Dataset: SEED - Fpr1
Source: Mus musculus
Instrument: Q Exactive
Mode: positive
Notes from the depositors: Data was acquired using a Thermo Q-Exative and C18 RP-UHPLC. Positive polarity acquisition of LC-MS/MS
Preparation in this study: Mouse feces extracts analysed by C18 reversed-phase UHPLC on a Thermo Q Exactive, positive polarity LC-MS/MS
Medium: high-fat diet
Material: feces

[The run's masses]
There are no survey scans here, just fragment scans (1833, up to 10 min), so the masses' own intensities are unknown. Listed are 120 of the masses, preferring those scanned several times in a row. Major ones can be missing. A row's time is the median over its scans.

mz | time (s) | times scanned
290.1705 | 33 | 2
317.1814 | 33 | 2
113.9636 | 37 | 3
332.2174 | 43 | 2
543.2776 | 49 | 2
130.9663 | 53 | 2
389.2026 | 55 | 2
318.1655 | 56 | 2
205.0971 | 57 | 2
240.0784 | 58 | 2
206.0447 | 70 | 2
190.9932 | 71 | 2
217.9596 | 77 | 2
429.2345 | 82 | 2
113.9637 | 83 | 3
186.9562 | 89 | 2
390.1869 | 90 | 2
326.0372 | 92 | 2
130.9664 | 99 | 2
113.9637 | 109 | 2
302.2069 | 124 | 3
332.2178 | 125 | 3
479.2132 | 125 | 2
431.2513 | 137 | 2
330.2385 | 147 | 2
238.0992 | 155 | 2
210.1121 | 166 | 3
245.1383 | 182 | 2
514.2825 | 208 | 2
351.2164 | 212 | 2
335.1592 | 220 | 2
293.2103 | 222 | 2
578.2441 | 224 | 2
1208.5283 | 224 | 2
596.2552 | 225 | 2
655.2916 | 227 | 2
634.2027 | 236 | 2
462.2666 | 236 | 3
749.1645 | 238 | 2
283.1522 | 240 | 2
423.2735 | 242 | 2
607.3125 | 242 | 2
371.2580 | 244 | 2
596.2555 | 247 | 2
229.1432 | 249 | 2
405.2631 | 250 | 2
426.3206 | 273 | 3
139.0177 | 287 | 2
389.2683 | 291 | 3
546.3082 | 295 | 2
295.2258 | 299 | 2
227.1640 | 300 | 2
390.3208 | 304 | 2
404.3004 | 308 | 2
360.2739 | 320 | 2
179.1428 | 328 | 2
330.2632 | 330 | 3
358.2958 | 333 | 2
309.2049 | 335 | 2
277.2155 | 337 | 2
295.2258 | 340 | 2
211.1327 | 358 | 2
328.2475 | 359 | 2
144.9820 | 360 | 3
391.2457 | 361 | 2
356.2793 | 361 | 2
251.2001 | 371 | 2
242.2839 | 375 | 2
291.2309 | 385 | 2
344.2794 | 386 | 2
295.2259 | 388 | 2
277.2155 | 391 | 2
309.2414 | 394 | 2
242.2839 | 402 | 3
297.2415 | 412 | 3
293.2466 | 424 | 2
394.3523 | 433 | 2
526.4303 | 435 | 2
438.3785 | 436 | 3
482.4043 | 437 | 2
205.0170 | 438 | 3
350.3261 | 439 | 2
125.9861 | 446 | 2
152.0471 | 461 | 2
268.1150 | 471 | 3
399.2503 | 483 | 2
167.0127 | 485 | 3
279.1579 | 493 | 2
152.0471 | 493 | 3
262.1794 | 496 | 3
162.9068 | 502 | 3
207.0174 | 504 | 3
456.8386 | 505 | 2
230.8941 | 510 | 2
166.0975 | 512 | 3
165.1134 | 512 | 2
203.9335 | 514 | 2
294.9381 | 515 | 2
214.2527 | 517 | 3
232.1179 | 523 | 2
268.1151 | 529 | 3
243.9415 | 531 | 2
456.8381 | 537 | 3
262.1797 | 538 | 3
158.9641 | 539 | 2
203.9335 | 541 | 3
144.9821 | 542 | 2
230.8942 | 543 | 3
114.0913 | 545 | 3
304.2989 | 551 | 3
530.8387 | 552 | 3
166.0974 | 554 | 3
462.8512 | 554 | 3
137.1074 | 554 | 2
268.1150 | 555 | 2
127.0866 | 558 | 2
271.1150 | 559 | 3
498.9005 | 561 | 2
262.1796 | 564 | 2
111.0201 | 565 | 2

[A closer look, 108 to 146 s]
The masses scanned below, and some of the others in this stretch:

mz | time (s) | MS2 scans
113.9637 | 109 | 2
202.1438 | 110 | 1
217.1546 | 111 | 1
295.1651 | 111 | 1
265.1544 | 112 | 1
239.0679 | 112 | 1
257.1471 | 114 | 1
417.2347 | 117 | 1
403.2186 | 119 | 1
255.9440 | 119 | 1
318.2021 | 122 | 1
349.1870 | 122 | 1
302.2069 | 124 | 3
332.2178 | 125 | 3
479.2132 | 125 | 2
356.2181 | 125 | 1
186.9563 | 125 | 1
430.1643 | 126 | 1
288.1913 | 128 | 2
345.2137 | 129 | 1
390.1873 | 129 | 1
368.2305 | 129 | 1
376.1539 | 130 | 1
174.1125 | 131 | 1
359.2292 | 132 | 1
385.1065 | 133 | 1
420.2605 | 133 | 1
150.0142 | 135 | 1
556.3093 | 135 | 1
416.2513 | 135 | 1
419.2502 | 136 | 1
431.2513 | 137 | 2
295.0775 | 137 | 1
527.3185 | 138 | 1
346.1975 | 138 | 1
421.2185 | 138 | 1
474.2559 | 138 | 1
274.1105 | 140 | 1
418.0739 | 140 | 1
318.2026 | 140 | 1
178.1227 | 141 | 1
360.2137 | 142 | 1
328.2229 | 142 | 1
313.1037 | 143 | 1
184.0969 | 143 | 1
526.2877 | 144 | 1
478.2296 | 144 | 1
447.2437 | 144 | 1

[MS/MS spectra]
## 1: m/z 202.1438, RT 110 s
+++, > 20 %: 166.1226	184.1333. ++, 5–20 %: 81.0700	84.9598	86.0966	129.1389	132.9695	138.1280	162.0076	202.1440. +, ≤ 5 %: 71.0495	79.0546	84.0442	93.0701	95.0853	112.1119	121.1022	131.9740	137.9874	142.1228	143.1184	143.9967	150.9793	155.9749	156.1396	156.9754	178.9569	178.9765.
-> Likely formula C10H19NO3 ([M+H]+, ion C10H20NO3+). Estimated probability 0.76.
Annotated peaks: 79.0546 C6H7+ | 81.0700 C6H9+ | 86.0966 C5H12N+ | 112.1119 C7H14N+ (C3H6O3 lost) | 138.1280 C9H16N+ (CH2O2 + H2O lost) | 142.1228 C8H16NO+ (C2H4O2 lost) | 166.1226 C10H16NO+ (2 H2O lost) | 184.1333 C10H18NO2+ (H2O lost) | 202.1440 C10H20NO3+ precursor

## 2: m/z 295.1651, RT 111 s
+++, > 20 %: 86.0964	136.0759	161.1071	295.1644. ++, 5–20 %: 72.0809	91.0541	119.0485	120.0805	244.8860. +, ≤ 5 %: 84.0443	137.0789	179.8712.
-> [M+H]+ of C15H22N2O4: H-Tyr-Ile-OH, CCC(C)C(NC(=O)C(N)Cc1ccc(O)cc1)C(=O)O, or an isomer much like it. Estimated probability 0.90. Likely class: Carboxylic acids and derivatives.
Annotated peaks: 72.0809 C4H10N+ | 84.0443 C4H6NO+ | 86.0964 C5H12N+ | 91.0541 C7H7+ | 119.0485 C8H7O+ | 120.0805 C8H10N+ | 136.0759 C8H10NO+ | 161.1071 C10H13N2+ | 295.1644 C15H23N2O4+ precursor
Chance of each structure for C15H22N2O4 [M+H]+: H-Tyr-Ile-OH, CCC(C)C(NC(=O)C(N)Cc1ccc(O)cc1)C(=O)O, p=16% | H-Tyr-Leu-OH, CC(C)CC(NC(=O)C(N)Cc1ccc(O)cc1)C(=O)O, p=9% | something else, p=75%

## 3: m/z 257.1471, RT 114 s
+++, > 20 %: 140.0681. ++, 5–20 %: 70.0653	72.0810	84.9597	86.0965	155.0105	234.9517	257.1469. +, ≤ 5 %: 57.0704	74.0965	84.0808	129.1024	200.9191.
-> Ion formula C10H22N2NaO4+; adduct and structure open. Estimated probability 0.97.
Annotated peaks: 70.0653 C4H8N+ | 72.0810 C4H10N+ | 86.0965 C5H12N+ | 140.0681 C5H11NNaO2+ | 257.1469 C10H22N2NaO4+ precursor

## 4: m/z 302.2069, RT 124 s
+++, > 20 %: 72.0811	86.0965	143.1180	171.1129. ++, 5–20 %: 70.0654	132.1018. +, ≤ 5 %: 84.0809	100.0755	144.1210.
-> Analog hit: H-Leu-Ile-OH | CCC(C)C(NC(=O)C(N)CC(C)C)C(=O)O | [M+H]+ | delta +57.0215 | +C2H3NO. So [M+H]+ of C14H27N3O4. The link is tentative.
Annotated peaks: 70.0654 C4H8N+ | 72.0811 C4H10N+ | 84.0809 C5H10N+ | 86.0965 C5H12N+ | 132.1018 C6H14NO2+ | 143.1180 C7H15N2O+

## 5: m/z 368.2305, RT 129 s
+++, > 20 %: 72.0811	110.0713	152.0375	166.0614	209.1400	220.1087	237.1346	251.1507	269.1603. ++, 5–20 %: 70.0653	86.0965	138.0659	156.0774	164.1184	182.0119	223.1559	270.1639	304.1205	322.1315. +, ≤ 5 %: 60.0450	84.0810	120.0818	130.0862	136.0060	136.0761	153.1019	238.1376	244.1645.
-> Tentatively CC(C)CC(NC(=O)C(Cc1cnc[nH]1)NC(=O)C(N)C(C)C)C(=O)O or a related isomer (C17H29N5O4, [M+H]+). Estimated probability 0.52. Likely class: Polypeptides.
Annotated peaks: 60.0450 C2H6NO+ | 70.0653 C4H8N+ | 72.0811 C4H10N+ | 84.0810 C5H10N+ | 86.0965 C5H12N+ | 110.0713 C5H8N3+ | 136.0761 C8H10NO+ | 138.0659 C6H8N3O+ | 156.0774 C6H10N3O2+ | 164.1184 C9H14N3+ | 166.0614 C7H8N3O2+ | 209.1400 C10H17N4O+ | 220.1087 C11H14N3O2+ | 223.1559 C11H19N4O+ | 237.1346 C11H17N4O2+ | 244.1645 C11H22N3O3+ | 251.1507 C12H19N4O2+ | 269.1603 C12H21N4O3+ (C5H9NO lost)
Chance of each structure for C17H29N5O4 [M+H]+: CCC(C)C(NC(=O)C(Cc1cnc[nH]1)NC(=O)C(N)C(C)C)C(=O)O, p=12% | CC(C)CC(NC(=O)C(Cc1cnc[nH]1)NC(=O)C(N)C(C)C)C(=O)O, p=12% | something else, p=76%

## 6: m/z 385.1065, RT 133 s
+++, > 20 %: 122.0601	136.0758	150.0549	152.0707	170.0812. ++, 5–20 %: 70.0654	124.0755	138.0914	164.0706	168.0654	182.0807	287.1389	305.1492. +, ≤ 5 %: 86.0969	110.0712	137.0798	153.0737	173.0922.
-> Formula candidates: C16H21N2O7S+, score 0.38. Mass differences fit SO3 to 305.1492. By mass alone: 170.0812 C8H12NO3+, 168.0654 C8H10NO3+, 152.0707 C8H10NO2+, 138.0914 C8H12NO+, 136.0758 C8H10NO+, 124.0755 C7H10NO+, 122.0601 C7H8NO+, 70.0654 C4H8N+.

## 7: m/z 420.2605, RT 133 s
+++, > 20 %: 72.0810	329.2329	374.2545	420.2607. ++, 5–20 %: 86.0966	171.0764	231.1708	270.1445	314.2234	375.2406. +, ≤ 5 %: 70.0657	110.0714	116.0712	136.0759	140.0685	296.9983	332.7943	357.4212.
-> Formula candidates: C21H34N5O4+, score 0.42. Mass differences fit CH3NO to 375.2406, CH2O2 to 374.2545. By mass alone: 171.0764 C7H11N2O3+, 136.0759 C8H10NO+, 116.0712 C5H10NO2+, 110.0714 C5H8N3+, 86.0966 C5H12N+, 72.0810 C4H10N+, 70.0657 C4H8N+.

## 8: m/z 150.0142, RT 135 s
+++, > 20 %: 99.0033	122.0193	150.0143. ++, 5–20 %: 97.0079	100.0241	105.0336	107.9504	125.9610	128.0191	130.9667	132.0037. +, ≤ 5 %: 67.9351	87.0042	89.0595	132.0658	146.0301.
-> Mass differences fit H2O to 132.0037, CO to 122.0193.

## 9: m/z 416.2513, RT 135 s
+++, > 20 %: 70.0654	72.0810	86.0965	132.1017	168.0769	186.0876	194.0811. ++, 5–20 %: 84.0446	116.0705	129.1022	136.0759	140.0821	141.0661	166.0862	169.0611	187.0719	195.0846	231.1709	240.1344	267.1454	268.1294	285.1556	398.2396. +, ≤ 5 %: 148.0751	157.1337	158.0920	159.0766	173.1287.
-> Likely formula C18H33N5O6 ([M+H]+, ion C18H34N5O6+). Estimated probability 0.83.
Annotated peaks: 70.0654 C4H8N+ | 72.0810 C4H10N+ | 84.0446 C4H6NO+ | 86.0965 C5H12N+ | 116.0705 C5H10NO2+ | 129.1022 C6H13N2O+ | 132.1017 C6H14NO2+ | 136.0759 C8H10NO+ | 140.0821 C6H10N3O+ | 141.0661 C6H9N2O2+ | 148.0751 C9H10NO+ | 157.1337 C8H17N2O+ | 158.0920 C6H12N3O2+ | 159.0766 C6H11N2O3+ | 166.0862 C9H12NO2+ | 168.0769 C7H10N3O2+ | 169.0611 C7H9N2O3+ | 173.1287 C8H17N2O2+ | 186.0876 C7H12N3O3+ | 187.0719 C7H11N2O4+ | 194.0811 C10H12NO3+ | 231.1709 C11H23N2O3+ | 240.1344 C11H18N3O3+ | 267.1454 C12H19N4O3+ | 268.1294 C12H18N3O4+ | 285.1556 C12H21N4O4+ | 398.2396 C18H32N5O5+ (H2O lost)

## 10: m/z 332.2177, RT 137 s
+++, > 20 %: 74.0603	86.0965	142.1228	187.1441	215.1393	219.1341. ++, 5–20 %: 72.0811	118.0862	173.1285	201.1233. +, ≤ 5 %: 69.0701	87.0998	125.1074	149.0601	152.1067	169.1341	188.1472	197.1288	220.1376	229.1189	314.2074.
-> Tentatively Ile-Thr-Val, CCC(C)C(N)C(=O)NC(C(=O)NC(C(=O)O)C(C)C)C(C)O or a related isomer (C15H29N3O5, [M+H]+). Estimated probability 0.52. Likely class: Polypeptides.
Annotated peaks: 69.0701 C5H9+ | 72.0811 C4H10N+ | 74.0603 C3H8NO+ | 86.0965 C5H12N+ | 118.0862 C5H12NO2+ | 142.1228 C8H16NO+ | 149.0601 C9H9O2+ | 173.1285 C8H17N2O2+ | 187.1441 C9H19N2O2+ | 201.1233 C9H17N2O3+ | 215.1393 C10H19N2O3+ | 219.1341 C9H19N2O4+
Chance of each structure for C15H29N3O5 [M+H]+: Ile-Thr-Val, CCC(C)C(N)C(=O)NC(C(=O)NC(C(=O)O)C(C)C)C(C)O, p=41% | Leu-Thr-Val, CC(C)CC(N)C(=O)NC(C(=O)NC(C(=O)O)C(C)C)C(C)O, p=7% | something else, p=52%

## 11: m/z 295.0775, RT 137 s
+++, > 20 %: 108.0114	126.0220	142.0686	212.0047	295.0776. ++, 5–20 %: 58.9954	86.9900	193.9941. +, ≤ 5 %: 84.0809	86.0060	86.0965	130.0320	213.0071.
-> Likely formula C10H18N2O4S2 ([M+H]+, ion C10H19N2O4S2+). Estimated probability 0.80. Likely class: Carboxylic acids and derivatives.
Annotated peaks: 58.9954 C2H3S+ | 86.0060 C3H4NS+ | 86.9900 C3H3OS+ | 108.0114 C2H6NO2S+ | 126.0220 C2H8NO3S+ | 142.0686 C7H12NS+ | 193.9941 C5H8NO3S2+ | 212.0047 C5H10NO4S2+ (C5H9N lost) | 295.0776 C10H19N2O4S2+ precursor
Chance of each structure for C10H18N2O4S2 [M+H]+: CCC(C)C1=NC(C(=O)NCCS(=O)(=O)O)CS1, p=48% | something else, p=52%

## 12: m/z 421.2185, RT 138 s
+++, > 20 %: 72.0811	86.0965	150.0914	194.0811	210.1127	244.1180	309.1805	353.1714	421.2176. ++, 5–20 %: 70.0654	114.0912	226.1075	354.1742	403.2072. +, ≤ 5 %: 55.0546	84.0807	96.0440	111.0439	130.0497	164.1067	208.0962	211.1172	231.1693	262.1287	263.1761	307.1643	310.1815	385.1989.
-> Likely formula C18H32N2O9 ([M+H]+, ion C18H33N2O9+). Estimated probability 0.78.
Annotated peaks: 70.0654 C4H8N+ | 72.0811 C4H10N+ | 84.0807 C5H10N+ | 86.0965 C5H12N+ | 114.0912 C6H12NO+ | 150.0914 C9H12NO+ | 164.1067 C10H14NO+ | 194.0811 C10H12NO3+ | 210.1127 C11H16NO3+ | 226.1075 C11H16NO4+ | 244.1180 C11H18NO5+ | 309.1805 C16H25N2O4+ | 353.1714 C17H25N2O6+ | 403.2072 C18H31N2O8+ (H2O lost) | 421.2176 C18H33N2O9+ precursor

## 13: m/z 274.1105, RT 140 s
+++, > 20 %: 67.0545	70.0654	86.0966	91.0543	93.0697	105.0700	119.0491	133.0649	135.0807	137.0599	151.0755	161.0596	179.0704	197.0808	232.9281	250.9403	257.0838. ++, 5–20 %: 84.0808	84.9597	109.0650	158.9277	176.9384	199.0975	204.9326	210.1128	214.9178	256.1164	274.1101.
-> Tentative composition C12H20NO4S+. Estimated probability 0.80.
Annotated peaks: 67.0545 C5H7+ | 91.0543 C7H7+ | 93.0697 C7H9+ | 105.0700 C8H9+ | 109.0650 C7H9O+ | 119.0491 C8H7O+ | 133.0649 C9H9O+ | 135.0807 C9H11O+ | 137.0599 C8H9O2+ | 151.0755 C9H11O2+ | 161.0596 C10H9O2+ | 179.0704 C10H11O3+ | 197.0808 C10H13O4+ (C2H7NS lost) | 210.1128 C11H16NO3+ (CH4OS lost) | 257.0838 C12H17O4S+ (NH3 lost) | 274.1101 C12H20NO4S+ precursor

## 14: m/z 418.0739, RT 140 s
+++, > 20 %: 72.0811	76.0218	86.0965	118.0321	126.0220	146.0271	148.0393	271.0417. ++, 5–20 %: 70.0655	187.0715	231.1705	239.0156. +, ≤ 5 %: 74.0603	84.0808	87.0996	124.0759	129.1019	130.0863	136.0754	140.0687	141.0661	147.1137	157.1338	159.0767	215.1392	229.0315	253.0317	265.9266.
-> Tentative composition C15H20N3O7S2+. Estimated probability 0.52.
Annotated peaks: 70.0655 C4H8N+ | 72.0811 C4H10N+ | 74.0603 C3H8NO+ | 76.0218 C2H6NS+ | 84.0808 C5H10N+ | 86.0965 C5H12N+ | 118.0321 C4H8NOS+ | 126.0220 C2H8NO3S+ | 130.0863 C6H12NO2+ | 141.0661 C6H9N2O2+ | 146.0271 C5H8NO2S+ | 148.0393 C8H6NO2+ | 159.0767 C6H11N2O3+ | 187.0715 C7H11N2O4+ | 271.0417 C7H15N2O5S2+

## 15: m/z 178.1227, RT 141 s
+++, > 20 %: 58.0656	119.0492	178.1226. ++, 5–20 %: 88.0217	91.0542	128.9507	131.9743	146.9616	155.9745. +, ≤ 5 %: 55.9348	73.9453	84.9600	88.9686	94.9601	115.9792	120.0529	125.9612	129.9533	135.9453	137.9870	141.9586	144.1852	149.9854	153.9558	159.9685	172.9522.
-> [M]+ of C11H16NO, probably trimethyl(phenacyl)azanium, C[N+](C)(C)CC(=O)c1ccccc1. Estimated probability 0.74.
Annotated peaks: 58.0656 C3H8N+ dimethyliminium | 91.0542 C7H7+ (C4H9NO lost) | 119.0492 C8H7O+ (piece *CC(=O)c1ccccc1) | 178.1226 C11H16NO+ precursor
Chance of each structure for C11H16NO [M]+: trimethyl(phenacyl)azanium, C[N+](C)(C)CC(=O)c1ccccc1, p=74% | something else, p=26%

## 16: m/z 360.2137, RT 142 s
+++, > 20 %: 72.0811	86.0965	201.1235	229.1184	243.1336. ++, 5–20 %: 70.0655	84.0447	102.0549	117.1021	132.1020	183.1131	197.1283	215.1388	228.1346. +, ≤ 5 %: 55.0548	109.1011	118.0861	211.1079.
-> Likely formula C16H29N3O6 ([M+H]+, ion C16H30N3O6+). Estimated probability 0.98.
Annotated peaks: 55.0548 C4H7+ | 70.0655 C4H8N+ | 72.0811 C4H10N+ | 84.0447 C4H6NO+ | 86.0965 C5H12N+ | 102.0549 C4H8NO2+ | 117.1021 C5H13N2O+ | 132.1020 C6H14NO2+ | 183.1131 C9H15N2O2+ | 197.1283 C10H17N2O2+ | 201.1235 C9H17N2O3+ | 211.1079 C10H15N2O3+ | 215.1388 C10H19N2O3+ | 228.1346 C10H18N3O3+ | 229.1184 C10H17N2O4+ | 243.1336 C11H19N2O4+
Chance of each structure for C16H29N3O6 [M+H]+: Val-Glu-Ile, CCC(C)C(NC(=O)C(CCC(=O)O)NC(=O)C(N)C(C)C)C(=O)O, p=7% | Glu-Val-Ile, CCC(C)C(NC(=O)C(NC(=O)C(N)CCC(=O)O)C(C)C)C(=O)O, p=3% | something else, p=90%

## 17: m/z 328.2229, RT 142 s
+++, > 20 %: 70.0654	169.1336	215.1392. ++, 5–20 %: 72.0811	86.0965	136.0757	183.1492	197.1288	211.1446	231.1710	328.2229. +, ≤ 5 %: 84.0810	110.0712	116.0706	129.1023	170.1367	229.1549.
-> Likely formula C16H29N3O4 ([M+H]+, ion C16H30N3O4+). Estimated probability 0.98.
Annotated peaks: 70.0654 C4H8N+ | 72.0811 C4H10N+ | 86.0965 C5H12N+ | 136.0757 C8H10NO+ | 169.1336 C9H17N2O+ | 183.1492 C10H19N2O+ | 197.1288 C10H17N2O2+ | 211.1446 C11H19N2O2+ | 215.1392 C10H19N2O3+ | 229.1549 C11H21N2O3+ (C5H9NO lost) | 231.1710 C11H23N2O3+ (C5H7NO lost) | 328.2229 C16H30N3O4+ precursor
Chance of each structure for C16H29N3O4 [M+H]+: Ile-Pro-Val, CCC(C)C(N)C(=O)N1CCCC1C(=O)NC(C(=O)O)C(C)C, p=28% | Leu-Pro-Val, CC(C)CC(N)C(=O)N1CCCC1C(=O)NC(C(=O)O)C(C)C, p=10% | CCC(C)C(NC(=O)C1CCCN1C(=O)C(N)C(C)C)C(=O)O, p=3% | something else, p=59%

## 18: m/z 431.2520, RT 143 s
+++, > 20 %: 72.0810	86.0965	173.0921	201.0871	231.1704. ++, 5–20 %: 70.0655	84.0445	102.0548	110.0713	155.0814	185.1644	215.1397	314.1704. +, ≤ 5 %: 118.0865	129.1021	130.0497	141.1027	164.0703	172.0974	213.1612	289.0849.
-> Tentatively CCC(C)C(N)C(=O)NC(C)C(=O)NC(C(=O)NC(CCC(=O)O)C(=O)O)C(C)C or a related isomer (C19H34N4O7, [M+H]+). Estimated probability 0.51.
Annotated peaks: 70.0655 C4H8N+ | 72.0810 C4H10N+ | 84.0445 C4H6NO+ | 86.0965 C5H12N+ | 102.0548 C4H8NO2+ | 110.0713 C5H8N3+ | 118.0865 C5H12NO2+ | 155.0814 C7H11N2O2+ | 164.0703 C9H10NO2+ | 173.0921 C7H13N2O3+ | 185.1644 C10H21N2O+ | 201.0871 C8H13N2O4+ | 215.1397 C10H19N2O3+ | 231.1704 C11H23N2O3+ | 314.1704 C14H24N3O5+

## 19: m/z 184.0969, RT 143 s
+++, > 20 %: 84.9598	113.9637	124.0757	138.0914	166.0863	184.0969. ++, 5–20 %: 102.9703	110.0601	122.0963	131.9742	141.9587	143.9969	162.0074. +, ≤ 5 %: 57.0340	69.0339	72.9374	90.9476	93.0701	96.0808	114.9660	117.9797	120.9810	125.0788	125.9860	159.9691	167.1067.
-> Tentative composition C9H14NO3+. This spectrum alone may not be enough to confirm it. Estimated probability 0.63.
Annotated peaks: 69.0339 C4H5O+ | 110.0601 C6H8NO+ (C3H6O2 lost) | 122.0963 C8H12N+ (CH2O3 lost) | 124.0757 C7H10NO+ (C2H4O2 lost) | 138.0914 C8H12NO+ (CH2O2 lost) | 166.0863 C9H12NO2+ (H2O lost) | 184.0969 C9H14NO3+ precursor

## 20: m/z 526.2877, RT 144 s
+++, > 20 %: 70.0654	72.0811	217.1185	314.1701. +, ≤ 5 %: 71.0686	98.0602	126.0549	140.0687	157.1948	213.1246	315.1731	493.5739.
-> Tentative composition C24H40N5O8+. Estimated probability 0.66.
Annotated peaks: 70.0654 C4H8N+ | 72.0811 C4H10N+ | 126.0549 C6H8NO2+ | 217.1185 C9H17N2O4+ | 314.1701 C14H24N3O5+

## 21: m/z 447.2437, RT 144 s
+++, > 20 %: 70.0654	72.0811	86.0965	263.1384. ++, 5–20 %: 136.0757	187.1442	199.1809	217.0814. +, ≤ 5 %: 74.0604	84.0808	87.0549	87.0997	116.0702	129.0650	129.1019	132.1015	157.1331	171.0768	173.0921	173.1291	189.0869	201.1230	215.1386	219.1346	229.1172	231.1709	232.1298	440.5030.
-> Likely formula C19H34N4O8 ([M+H]+, ion C19H35N4O8+). Estimated probability 0.89.
Annotated peaks: 70.0654 C4H8N+ | 72.0811 C4H10N+ | 74.0604 C3H8NO+ | 86.0965 C5H12N+ | 129.1019 C6H13N2O+ | 136.0757 C8H10NO+ | 171.0768 C7H11N2O3+ | 187.1442 C9H19N2O2+ | 199.1809 C11H23N2O+ | 217.0814 C8H13N2O5+ | 219.1346 C9H19N2O4+ | 231.1709 C11H23N2O3+

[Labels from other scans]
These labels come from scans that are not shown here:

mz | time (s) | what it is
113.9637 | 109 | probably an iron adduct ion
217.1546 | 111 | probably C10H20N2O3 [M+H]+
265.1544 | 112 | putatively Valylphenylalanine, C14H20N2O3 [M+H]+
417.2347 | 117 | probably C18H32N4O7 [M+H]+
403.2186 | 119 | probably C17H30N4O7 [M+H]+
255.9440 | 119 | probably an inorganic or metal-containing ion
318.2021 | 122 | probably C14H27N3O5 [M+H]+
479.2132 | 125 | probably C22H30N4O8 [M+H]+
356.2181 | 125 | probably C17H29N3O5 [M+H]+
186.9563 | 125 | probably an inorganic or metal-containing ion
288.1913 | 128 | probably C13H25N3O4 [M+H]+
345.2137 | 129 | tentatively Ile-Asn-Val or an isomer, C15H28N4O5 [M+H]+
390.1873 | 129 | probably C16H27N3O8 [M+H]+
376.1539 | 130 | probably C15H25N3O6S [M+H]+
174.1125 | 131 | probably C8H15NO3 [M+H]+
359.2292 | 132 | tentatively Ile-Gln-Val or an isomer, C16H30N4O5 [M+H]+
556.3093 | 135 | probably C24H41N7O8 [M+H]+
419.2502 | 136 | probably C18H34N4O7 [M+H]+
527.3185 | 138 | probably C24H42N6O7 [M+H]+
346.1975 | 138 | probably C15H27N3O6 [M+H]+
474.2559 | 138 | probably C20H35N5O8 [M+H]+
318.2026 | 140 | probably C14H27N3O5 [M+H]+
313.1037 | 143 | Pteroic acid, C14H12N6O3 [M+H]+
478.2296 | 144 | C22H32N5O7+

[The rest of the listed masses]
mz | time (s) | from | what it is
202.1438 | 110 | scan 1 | probably C10H19NO3 [M+H]+
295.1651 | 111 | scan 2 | H-Tyr-Ile-OH or an isomer, C15H22N2O4 [M+H]+
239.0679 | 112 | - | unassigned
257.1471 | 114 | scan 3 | C10H22N2NaO4+
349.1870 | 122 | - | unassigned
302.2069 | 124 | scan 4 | probably C14H27N3O4 [M+H]+
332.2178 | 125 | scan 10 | tentatively Ile-Thr-Val or an isomer, C15H29N3O5 [M+H]+
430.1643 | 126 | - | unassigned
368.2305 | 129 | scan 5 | tentatively CC(C)CC(NC(=O)C(Cc1cnc[nH]1)NC(=O)C(N)C(C)C)C(=O)O or an isomer, C17H29N5O4 [M+H]+
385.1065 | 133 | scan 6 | unassigned
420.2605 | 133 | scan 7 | unassigned
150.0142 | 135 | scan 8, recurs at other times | unassigned (perhaps background, or a peak's tail)
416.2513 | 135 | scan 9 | probably C18H33N5O6 [M+H]+
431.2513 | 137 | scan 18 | tentatively CCC(C)C(N)C(=O)NC(C)C(=O)NC(C(=O)NC(CCC(=O)O)C(=O)O)C(C)C or an isomer, C19H34N4O7 [M+H]+
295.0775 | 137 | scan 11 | probably C10H18N2O4S2 [M+H]+
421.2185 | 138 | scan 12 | probably C18H32N2O9 [M+H]+
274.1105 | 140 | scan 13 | tentatively C12H20NO4S+
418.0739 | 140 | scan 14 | tentatively C15H20N3O7S2+
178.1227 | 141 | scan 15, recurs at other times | likely trimethyl(phenacyl)azanium, C11H16NO [M]+ (perhaps background, or a peak's tail)
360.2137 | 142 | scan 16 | probably C16H29N3O6 [M+H]+
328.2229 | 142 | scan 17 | probably C16H29N3O4 [M+H]+
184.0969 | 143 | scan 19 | tentatively C9H14NO3+
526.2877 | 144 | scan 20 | tentatively C24H40N5O8+
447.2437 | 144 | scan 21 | probably C19H34N4O8 [M+H]+